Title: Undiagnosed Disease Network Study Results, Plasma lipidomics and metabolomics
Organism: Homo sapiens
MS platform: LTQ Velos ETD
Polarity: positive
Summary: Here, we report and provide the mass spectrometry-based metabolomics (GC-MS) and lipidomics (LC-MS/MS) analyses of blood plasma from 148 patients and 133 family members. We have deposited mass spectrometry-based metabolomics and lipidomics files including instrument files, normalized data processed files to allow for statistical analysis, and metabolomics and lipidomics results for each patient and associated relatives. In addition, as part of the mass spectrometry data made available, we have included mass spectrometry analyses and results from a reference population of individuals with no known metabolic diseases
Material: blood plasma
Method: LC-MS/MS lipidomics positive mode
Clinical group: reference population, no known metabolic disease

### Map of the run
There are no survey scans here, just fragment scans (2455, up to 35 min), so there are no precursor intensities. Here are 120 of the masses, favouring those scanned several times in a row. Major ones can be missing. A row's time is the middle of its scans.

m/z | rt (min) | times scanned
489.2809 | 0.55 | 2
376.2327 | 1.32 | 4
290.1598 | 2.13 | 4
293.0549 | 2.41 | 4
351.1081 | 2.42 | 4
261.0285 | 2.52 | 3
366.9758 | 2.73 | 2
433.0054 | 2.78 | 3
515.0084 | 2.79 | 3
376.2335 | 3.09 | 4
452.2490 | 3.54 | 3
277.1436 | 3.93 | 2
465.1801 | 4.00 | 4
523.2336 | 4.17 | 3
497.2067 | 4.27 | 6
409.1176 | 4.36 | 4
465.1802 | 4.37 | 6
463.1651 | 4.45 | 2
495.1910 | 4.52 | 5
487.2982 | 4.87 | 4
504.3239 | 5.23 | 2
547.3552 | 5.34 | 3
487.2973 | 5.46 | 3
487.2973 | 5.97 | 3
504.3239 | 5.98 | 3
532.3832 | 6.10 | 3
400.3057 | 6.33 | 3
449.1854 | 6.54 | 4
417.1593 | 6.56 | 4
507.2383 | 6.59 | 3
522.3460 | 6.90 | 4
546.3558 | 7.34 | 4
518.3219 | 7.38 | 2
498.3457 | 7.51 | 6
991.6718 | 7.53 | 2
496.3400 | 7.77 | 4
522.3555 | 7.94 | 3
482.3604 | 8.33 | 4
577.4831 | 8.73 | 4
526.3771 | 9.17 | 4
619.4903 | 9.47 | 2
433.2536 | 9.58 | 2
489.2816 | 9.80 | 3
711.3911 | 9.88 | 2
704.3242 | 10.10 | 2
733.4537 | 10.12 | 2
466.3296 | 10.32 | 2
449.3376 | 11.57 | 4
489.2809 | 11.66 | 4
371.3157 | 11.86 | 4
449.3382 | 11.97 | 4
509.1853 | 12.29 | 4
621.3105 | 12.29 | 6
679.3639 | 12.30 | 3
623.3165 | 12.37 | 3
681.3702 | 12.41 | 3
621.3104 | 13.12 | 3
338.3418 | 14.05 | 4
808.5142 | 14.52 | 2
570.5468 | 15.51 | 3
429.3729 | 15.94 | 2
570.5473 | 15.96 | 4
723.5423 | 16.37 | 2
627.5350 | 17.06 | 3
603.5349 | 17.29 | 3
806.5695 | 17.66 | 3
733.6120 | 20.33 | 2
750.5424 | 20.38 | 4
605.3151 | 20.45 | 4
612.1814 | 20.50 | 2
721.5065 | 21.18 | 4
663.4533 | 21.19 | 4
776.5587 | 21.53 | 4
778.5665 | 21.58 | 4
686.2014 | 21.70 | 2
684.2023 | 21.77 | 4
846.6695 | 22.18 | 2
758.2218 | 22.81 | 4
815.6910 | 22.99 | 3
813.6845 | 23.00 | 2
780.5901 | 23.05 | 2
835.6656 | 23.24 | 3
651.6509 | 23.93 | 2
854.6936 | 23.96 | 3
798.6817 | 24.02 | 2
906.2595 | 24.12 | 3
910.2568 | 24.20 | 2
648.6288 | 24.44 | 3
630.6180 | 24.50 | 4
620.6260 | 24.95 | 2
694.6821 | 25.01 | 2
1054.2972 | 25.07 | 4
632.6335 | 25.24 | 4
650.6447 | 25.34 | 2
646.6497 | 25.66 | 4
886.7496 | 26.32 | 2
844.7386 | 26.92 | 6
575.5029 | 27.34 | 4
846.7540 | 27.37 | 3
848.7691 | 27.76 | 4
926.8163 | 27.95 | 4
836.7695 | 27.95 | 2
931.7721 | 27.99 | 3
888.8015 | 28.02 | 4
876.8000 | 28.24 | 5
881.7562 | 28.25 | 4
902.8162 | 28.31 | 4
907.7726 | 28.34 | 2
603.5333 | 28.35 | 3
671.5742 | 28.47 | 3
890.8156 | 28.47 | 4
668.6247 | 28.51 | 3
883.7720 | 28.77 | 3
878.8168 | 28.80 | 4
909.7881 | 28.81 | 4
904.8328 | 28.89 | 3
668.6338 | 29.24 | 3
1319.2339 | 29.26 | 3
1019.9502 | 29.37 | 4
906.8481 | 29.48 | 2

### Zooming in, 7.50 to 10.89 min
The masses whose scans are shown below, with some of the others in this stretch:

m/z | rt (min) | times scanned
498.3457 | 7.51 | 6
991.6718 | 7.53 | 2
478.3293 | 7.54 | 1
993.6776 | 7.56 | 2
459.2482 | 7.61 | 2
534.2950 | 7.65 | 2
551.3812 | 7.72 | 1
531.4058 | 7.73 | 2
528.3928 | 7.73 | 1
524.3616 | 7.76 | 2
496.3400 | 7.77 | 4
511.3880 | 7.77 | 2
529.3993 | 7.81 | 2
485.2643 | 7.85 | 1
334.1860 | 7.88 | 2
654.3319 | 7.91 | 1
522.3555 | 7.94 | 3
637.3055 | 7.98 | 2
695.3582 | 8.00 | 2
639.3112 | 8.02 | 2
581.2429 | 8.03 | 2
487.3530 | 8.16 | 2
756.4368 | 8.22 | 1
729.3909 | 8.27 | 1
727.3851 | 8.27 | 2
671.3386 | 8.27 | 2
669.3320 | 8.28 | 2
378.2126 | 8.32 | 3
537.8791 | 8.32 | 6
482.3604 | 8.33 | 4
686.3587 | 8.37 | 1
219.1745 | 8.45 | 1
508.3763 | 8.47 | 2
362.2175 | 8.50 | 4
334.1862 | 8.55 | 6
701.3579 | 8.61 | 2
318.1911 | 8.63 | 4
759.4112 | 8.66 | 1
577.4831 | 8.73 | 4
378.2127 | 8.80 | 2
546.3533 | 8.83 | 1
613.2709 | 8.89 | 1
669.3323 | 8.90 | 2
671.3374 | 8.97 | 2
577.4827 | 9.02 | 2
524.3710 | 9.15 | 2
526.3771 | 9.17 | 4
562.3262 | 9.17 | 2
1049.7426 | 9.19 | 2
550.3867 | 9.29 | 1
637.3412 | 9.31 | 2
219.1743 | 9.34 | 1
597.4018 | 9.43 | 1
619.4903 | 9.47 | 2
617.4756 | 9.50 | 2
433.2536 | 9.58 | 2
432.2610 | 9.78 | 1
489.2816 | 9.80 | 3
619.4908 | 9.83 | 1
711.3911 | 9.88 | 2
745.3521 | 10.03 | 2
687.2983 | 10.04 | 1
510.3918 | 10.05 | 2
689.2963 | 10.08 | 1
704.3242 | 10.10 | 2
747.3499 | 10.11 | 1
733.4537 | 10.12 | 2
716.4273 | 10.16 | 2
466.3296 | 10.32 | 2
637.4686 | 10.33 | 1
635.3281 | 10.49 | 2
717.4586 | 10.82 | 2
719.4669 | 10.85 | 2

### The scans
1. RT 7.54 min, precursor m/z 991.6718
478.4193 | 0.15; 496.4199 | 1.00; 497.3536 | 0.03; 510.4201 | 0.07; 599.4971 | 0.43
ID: Ion formula C48H101N2O14P2+; adduct and structure open. A better scan would help confirm this. Confidence 0.96.

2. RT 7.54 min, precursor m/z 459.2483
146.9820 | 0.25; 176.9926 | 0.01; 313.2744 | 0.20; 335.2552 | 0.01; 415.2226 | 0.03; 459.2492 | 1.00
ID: Assigned product ions: 313.2744 C19H37O3+, 146.9820 C2H5NaO4P+. Tentatively C=COP(=O)(O)OCC(O)COC(=O)CCCCCCCCCCCCCCC or a related isomer (C21H41O7P, [M+Na]+). Confidence 0.51. Likely class: Glycerophospholipids.
Candidates for C21H41O7P [M+Na]+, with the chance of each:
C=COP(=O)(O)OCC(O)COC(=O)CCCCCCCCCCCCCCC (25%)
CCCCCCCCCCCCCCCC(=O)OCC(O)COP1(=O)OCCO1 (in silico) (10%)
other (65%)

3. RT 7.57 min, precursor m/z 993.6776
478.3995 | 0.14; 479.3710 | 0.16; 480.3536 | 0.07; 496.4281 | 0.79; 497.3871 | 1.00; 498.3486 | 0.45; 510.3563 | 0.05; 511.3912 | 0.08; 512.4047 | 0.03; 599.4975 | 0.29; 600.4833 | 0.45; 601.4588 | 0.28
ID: Tentative composition C48H101N2O14P2+. The selected precursor is its M+2 isotope peak. Confidence 0.81.

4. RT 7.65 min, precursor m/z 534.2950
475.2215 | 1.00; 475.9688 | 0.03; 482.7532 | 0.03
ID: Likely the lipid LPC 16:0 (C24H50NO7P, [M+K]+). A better scan would help confirm this. Confidence 0.74.

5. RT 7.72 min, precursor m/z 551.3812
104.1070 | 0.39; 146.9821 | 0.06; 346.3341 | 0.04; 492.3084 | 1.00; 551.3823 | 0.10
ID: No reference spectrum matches. No confident formula. Neutral losses: C3H9N to 492.3084. Fragments with one fitting formula: 104.1070 C5H14NO+.

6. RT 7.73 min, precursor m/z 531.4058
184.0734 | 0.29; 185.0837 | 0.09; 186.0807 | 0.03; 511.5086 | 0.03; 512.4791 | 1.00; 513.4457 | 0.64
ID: Tentative composition C33H55O5+. A better scan would help confirm this. Much of the strong signal is not assigned to this ion.

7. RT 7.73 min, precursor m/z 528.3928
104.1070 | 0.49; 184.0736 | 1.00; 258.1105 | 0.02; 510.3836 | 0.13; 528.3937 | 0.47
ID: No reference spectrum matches. Candidate ion formulas, none certain: C28H55N3O4P+ 0.14. Neutral losses: H2O to 510.3836. Fragments with one fitting formula: 104.1070 C5H14NO+.

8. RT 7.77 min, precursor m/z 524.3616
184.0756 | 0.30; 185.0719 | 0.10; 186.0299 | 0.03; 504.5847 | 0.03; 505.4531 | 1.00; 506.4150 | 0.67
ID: Ion formula C26H53NO7P+; adduct and structure open. The selected precursor is its M+2 isotope peak.

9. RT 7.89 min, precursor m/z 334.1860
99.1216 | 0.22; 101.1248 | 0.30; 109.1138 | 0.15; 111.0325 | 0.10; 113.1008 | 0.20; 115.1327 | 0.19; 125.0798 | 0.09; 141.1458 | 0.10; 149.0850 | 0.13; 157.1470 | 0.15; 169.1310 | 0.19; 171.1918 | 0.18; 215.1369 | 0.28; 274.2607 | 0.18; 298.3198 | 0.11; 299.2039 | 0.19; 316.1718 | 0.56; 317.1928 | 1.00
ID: Ion formula C15H28NO7+; adduct and structure open. A better scan would help confirm this.

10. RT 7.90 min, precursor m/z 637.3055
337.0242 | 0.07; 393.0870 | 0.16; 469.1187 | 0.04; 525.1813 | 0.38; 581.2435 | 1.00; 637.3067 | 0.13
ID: Tentative composition C33H51O8P2+. Another ion of the same compound would help confirm this. Confidence 0.65.

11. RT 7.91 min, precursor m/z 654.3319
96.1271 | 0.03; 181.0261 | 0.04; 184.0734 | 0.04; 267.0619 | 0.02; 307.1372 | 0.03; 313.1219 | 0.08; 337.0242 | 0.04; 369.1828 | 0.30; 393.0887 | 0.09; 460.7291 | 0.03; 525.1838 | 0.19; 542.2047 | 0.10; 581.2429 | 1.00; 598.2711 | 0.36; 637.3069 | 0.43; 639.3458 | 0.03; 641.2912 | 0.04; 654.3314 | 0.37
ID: Tentative composition C33H54NO8P2+. A better scan would help confirm this. Confidence 0.79.

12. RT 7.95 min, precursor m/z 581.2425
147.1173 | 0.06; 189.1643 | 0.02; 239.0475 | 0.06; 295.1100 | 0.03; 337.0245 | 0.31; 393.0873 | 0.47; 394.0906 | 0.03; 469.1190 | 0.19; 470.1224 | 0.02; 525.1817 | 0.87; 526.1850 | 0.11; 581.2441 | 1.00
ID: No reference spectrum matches. No confident formula. Neutral losses: C4H8 to 525.1817. Fragments with one fitting formula: 147.1173 C11H15+.

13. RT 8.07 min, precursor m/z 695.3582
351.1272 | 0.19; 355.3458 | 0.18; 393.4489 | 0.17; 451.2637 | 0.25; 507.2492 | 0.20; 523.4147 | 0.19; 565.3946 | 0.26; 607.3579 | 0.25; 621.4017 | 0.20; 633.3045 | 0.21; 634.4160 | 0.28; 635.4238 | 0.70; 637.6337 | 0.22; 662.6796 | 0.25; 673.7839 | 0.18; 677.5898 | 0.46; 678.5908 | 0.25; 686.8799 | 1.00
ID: Tentative composition C35H57N2O8P2+. Another ion of the same compound would help confirm this.

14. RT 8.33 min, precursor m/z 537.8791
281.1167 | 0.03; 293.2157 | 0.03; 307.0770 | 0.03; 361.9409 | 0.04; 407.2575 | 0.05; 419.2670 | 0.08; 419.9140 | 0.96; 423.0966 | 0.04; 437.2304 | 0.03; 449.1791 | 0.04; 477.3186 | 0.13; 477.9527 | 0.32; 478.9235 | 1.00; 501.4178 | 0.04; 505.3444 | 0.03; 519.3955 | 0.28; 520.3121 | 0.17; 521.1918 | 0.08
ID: Reads as inorganic or metal-containing ion. A better scan would help confirm this. Confidence 0.78.

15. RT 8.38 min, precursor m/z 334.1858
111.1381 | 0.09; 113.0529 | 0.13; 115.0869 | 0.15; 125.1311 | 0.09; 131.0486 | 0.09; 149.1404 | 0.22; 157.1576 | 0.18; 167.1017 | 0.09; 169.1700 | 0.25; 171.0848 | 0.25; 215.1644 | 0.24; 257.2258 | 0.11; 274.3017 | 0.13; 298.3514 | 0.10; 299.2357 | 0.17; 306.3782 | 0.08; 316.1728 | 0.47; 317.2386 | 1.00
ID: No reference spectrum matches. No confident formula. Fragments with one fitting formula: 169.1700 C10H21N2+, 149.1404 C5H17N4O+, 115.0869 C5H11N2O+.

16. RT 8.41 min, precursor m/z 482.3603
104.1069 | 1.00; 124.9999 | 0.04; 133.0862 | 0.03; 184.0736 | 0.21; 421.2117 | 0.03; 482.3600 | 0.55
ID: Fragment formulas: 184.0736 C5H15NO4P+, 104.1069 C5H14NO+. Likely the lipid LPC O-16:0 (C24H52NO6P, [M+H]+). Confidence 0.83.

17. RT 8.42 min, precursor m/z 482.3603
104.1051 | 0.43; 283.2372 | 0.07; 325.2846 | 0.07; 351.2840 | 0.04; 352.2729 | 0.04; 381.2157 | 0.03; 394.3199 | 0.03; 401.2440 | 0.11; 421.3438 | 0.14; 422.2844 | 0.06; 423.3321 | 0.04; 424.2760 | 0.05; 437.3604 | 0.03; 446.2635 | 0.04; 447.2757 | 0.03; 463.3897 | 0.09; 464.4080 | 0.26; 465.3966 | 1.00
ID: Ion formula C24H53NO6P+; adduct and structure open. A better scan would help confirm this.

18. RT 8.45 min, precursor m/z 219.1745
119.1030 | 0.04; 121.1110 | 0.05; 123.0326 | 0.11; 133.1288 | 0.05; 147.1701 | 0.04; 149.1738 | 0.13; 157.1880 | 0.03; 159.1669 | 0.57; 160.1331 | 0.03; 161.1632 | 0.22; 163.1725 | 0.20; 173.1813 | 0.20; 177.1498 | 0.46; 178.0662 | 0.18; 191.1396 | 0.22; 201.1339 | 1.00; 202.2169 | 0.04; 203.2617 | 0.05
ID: Tentative composition C15H23O+. A better scan would help confirm this. Much of the strong signal is not assigned to this ion.

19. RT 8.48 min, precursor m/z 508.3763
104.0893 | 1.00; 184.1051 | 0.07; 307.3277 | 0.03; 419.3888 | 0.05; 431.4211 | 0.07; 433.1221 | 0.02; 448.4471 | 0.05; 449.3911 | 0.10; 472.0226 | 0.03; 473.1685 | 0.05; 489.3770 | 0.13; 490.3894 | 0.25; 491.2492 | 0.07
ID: Tentative composition C26H55NO6P+.

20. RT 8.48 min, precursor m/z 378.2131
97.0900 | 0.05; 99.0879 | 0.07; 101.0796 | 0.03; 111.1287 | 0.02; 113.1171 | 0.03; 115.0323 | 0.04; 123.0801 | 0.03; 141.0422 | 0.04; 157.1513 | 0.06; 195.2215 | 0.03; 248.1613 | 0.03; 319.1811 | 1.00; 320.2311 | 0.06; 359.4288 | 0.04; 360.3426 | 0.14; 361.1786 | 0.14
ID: Tentative composition C17H32NO8+. A better scan would help confirm this. Much of the strong signal is not assigned to this ion.

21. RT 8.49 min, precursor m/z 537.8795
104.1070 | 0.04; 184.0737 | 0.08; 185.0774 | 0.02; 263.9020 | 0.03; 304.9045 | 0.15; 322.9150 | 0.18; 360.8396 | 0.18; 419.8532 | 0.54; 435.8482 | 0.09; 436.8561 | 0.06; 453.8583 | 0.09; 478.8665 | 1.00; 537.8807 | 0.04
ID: Reads as inorganic or metal-containing ion. Confidence 0.80.

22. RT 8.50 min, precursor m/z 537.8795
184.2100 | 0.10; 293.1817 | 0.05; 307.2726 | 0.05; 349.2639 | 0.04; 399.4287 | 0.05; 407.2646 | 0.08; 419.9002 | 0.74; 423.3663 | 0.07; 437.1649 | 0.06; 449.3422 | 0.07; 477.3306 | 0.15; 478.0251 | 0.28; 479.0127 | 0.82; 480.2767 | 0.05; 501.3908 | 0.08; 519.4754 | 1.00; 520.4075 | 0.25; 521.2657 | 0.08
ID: Reads as inorganic or metal-containing ion. A better scan would help confirm this. Confidence 0.78.

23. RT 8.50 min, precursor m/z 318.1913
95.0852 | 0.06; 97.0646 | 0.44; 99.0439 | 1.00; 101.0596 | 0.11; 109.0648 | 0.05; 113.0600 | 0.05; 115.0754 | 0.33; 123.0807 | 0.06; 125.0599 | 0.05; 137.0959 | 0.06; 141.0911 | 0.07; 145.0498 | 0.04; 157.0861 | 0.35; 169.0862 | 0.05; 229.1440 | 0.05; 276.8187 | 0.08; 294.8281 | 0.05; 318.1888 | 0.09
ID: Peaks explained: 99.0439 C5H7O2+, 97.0646 C6H9O+. C15H28NO6+; most likely C15H24O6 as [M+NH4]+. No structure assigned. Confidence 0.87.
Candidates for C15H24O6 [M+NH4]+, with the chance of each:
CC=COC1C(C2COC(C)(C)O2)OC2OC(C)(C)OC21 (11%)
other (89%)

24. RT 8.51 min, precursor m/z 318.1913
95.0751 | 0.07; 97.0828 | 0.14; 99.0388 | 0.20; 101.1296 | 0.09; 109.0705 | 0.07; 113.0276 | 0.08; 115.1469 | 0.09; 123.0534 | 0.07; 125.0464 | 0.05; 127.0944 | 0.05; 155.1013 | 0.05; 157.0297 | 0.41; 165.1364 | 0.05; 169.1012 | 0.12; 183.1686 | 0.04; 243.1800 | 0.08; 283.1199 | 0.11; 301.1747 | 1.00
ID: Ion formula C15H28NO6+; adduct and structure open. A better scan would help confirm this. Much of the strong signal is not assigned to this ion.

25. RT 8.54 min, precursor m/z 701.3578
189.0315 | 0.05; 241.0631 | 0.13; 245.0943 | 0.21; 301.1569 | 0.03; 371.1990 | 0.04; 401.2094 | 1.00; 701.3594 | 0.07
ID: Peaks explained: 401.2094 C20H34O6P+, 245.0943 C11H18O4P+. Tentative composition C35H59O10P2+. Confidence 0.75.

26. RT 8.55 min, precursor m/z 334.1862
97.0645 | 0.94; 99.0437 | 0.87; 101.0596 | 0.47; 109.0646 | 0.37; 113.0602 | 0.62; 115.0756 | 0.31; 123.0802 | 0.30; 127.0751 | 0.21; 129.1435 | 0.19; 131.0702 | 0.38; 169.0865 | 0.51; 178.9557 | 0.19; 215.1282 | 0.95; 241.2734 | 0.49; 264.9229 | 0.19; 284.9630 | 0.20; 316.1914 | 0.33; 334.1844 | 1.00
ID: Tentative composition C15H28NO7+. The call may need more than this one scan. Confidence 0.80.

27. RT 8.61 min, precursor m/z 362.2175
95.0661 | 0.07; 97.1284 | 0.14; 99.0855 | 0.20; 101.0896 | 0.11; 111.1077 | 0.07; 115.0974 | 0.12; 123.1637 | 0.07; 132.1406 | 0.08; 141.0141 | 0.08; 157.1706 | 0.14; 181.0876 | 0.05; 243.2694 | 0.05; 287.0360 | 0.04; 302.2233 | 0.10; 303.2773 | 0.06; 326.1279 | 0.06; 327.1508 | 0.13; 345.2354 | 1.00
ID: Ion formula C17H32NO7+; adduct and structure open. A better scan would help confirm this.

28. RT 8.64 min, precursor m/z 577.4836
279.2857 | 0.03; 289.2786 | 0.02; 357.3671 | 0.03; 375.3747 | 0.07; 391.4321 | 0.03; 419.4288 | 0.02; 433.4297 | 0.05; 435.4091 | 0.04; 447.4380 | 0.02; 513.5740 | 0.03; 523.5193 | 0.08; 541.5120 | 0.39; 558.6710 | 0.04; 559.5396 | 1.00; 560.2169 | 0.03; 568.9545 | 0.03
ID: Ion formula C36H65O5+; adduct and structure open. A better scan would help confirm this. Much of the strong signal is not assigned to this ion.

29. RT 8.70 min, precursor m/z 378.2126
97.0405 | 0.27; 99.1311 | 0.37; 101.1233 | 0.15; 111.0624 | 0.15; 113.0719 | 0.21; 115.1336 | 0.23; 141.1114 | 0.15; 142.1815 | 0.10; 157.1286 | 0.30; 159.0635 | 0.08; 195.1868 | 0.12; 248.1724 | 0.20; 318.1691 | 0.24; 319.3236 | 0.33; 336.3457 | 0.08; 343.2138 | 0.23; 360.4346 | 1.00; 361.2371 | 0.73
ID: Tentative composition C17H32NO8+. A better scan would help confirm this.

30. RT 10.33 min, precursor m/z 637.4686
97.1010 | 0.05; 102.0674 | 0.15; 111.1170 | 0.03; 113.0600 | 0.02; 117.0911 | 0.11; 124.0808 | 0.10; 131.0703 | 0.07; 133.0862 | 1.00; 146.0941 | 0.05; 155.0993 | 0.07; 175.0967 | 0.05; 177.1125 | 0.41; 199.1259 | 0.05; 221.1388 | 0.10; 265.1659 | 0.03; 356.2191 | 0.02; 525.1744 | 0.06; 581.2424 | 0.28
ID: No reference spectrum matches. Candidate ion formulas, none certain: C37H65O8+ 0.19. Fragments with one fitting formula: 133.0862 C6H13O3+, 131.0703 C6H11O3+, 117.0911 C6H13O2+, 97.1010 C7H13+.

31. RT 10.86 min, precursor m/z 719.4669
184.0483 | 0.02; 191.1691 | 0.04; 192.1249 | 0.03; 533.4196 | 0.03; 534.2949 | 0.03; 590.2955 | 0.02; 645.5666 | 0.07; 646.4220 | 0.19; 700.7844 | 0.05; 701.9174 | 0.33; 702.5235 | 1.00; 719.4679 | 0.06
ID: Tentative composition C42H61N4O6+. The selected precursor is its M+2 isotope peak.

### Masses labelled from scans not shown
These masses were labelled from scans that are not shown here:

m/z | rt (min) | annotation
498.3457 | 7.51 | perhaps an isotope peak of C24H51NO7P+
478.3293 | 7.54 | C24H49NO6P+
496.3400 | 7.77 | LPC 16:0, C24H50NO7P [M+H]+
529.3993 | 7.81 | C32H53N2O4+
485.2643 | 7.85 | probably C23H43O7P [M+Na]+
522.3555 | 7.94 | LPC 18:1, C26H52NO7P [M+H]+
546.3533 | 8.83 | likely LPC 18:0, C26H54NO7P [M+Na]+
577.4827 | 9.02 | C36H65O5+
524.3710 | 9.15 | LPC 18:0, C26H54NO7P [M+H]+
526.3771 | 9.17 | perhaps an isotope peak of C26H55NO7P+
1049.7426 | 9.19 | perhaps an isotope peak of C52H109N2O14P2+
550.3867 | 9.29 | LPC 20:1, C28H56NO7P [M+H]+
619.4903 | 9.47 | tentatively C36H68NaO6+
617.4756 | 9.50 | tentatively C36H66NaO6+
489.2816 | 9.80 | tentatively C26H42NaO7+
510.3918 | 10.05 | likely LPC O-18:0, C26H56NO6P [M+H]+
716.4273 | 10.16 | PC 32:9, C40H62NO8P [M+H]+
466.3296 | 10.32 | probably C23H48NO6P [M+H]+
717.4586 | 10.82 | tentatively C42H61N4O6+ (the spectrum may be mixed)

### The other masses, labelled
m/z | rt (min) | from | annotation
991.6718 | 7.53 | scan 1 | probably C48H101N2O14P2+
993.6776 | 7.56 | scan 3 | perhaps an isotope peak of C48H101N2O14P2+
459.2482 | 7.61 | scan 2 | tentatively C=COP(=O)(O)OCC(O)COC(=O)CCCCCCCCCCCCCCC or an isomer, C21H41O7P [M+Na]+
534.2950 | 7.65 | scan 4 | likely LPC 16:0, C24H50NO7P [M+K]+
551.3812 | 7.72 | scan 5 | unknown
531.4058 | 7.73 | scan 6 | tentatively C33H55O5+ (the spectrum may be mixed)
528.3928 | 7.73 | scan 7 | unknown
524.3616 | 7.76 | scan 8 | perhaps an isotope peak of C26H53NO7P+
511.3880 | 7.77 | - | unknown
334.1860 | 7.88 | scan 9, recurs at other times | probably C15H28NO7+ (perhaps background, or a peak's tail)
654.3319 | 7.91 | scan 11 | tentatively C33H54NO8P2+
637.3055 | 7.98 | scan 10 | tentatively C33H51O8P2+
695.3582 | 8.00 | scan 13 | tentatively C35H57N2O8P2+
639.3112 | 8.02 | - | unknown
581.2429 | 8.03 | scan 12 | unknown
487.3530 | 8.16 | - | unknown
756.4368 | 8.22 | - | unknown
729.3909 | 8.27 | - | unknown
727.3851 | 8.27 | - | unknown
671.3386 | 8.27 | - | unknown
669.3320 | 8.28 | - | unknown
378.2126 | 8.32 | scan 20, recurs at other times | tentatively C17H32NO8+ (the spectrum may be mixed) (perhaps background, or a peak's tail)
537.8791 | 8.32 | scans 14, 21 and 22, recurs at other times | probably an inorganic or metal-containing ion (perhaps background, or a peak's tail)
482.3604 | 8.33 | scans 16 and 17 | likely LPC O-16:0, C24H52NO6P [M+H]+
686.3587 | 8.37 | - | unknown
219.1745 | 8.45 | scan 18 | tentatively C15H23O+ (the spectrum may be mixed)
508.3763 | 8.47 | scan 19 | tentatively C26H55NO6P+
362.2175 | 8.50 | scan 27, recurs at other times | probably C17H32NO7+ (perhaps background, or a peak's tail)
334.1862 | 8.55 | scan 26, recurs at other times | tentatively C15H28NO7+ (perhaps background, or a peak's tail)
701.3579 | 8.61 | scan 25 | tentatively C35H59O10P2+
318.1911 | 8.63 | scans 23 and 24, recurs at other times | probably C15H24O6 [M+NH4]+ (perhaps background, or a peak's tail)
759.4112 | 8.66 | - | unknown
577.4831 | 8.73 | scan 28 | probably C36H65O5+ (the spectrum may be mixed)
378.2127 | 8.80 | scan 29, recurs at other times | tentatively C17H32NO8+ (perhaps background, or a peak's tail)
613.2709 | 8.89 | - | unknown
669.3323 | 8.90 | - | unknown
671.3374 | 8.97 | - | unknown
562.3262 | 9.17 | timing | probably [M+K]+ of the molecule that gives 524.3710 (LPC 18:0)
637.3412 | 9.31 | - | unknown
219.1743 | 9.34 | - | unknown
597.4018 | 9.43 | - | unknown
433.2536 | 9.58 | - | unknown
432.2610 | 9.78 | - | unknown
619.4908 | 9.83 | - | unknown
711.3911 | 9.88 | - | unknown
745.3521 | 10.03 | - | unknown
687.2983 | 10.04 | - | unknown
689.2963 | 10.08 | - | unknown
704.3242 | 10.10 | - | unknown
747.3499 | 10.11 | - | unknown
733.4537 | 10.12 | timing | probably [M+NH4]+ of the molecule that gives 716.4273 (PC 32:9)
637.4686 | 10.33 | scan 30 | unknown
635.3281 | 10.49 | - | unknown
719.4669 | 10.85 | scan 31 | perhaps an isotope peak of C42H61N4O6+

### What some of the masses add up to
- At 9.15 min, 2 masses probably come from one molecule, LPC 18:0 (C26H54NO7P): 524.3710 [M+H]+ and 562.3262 [M+K]+.
- At 10.16 min, 2 masses probably come from one molecule, PC 32:9 (C40H62NO8P): 716.4273 [M+H]+ and 733.4537 [M+NH4]+.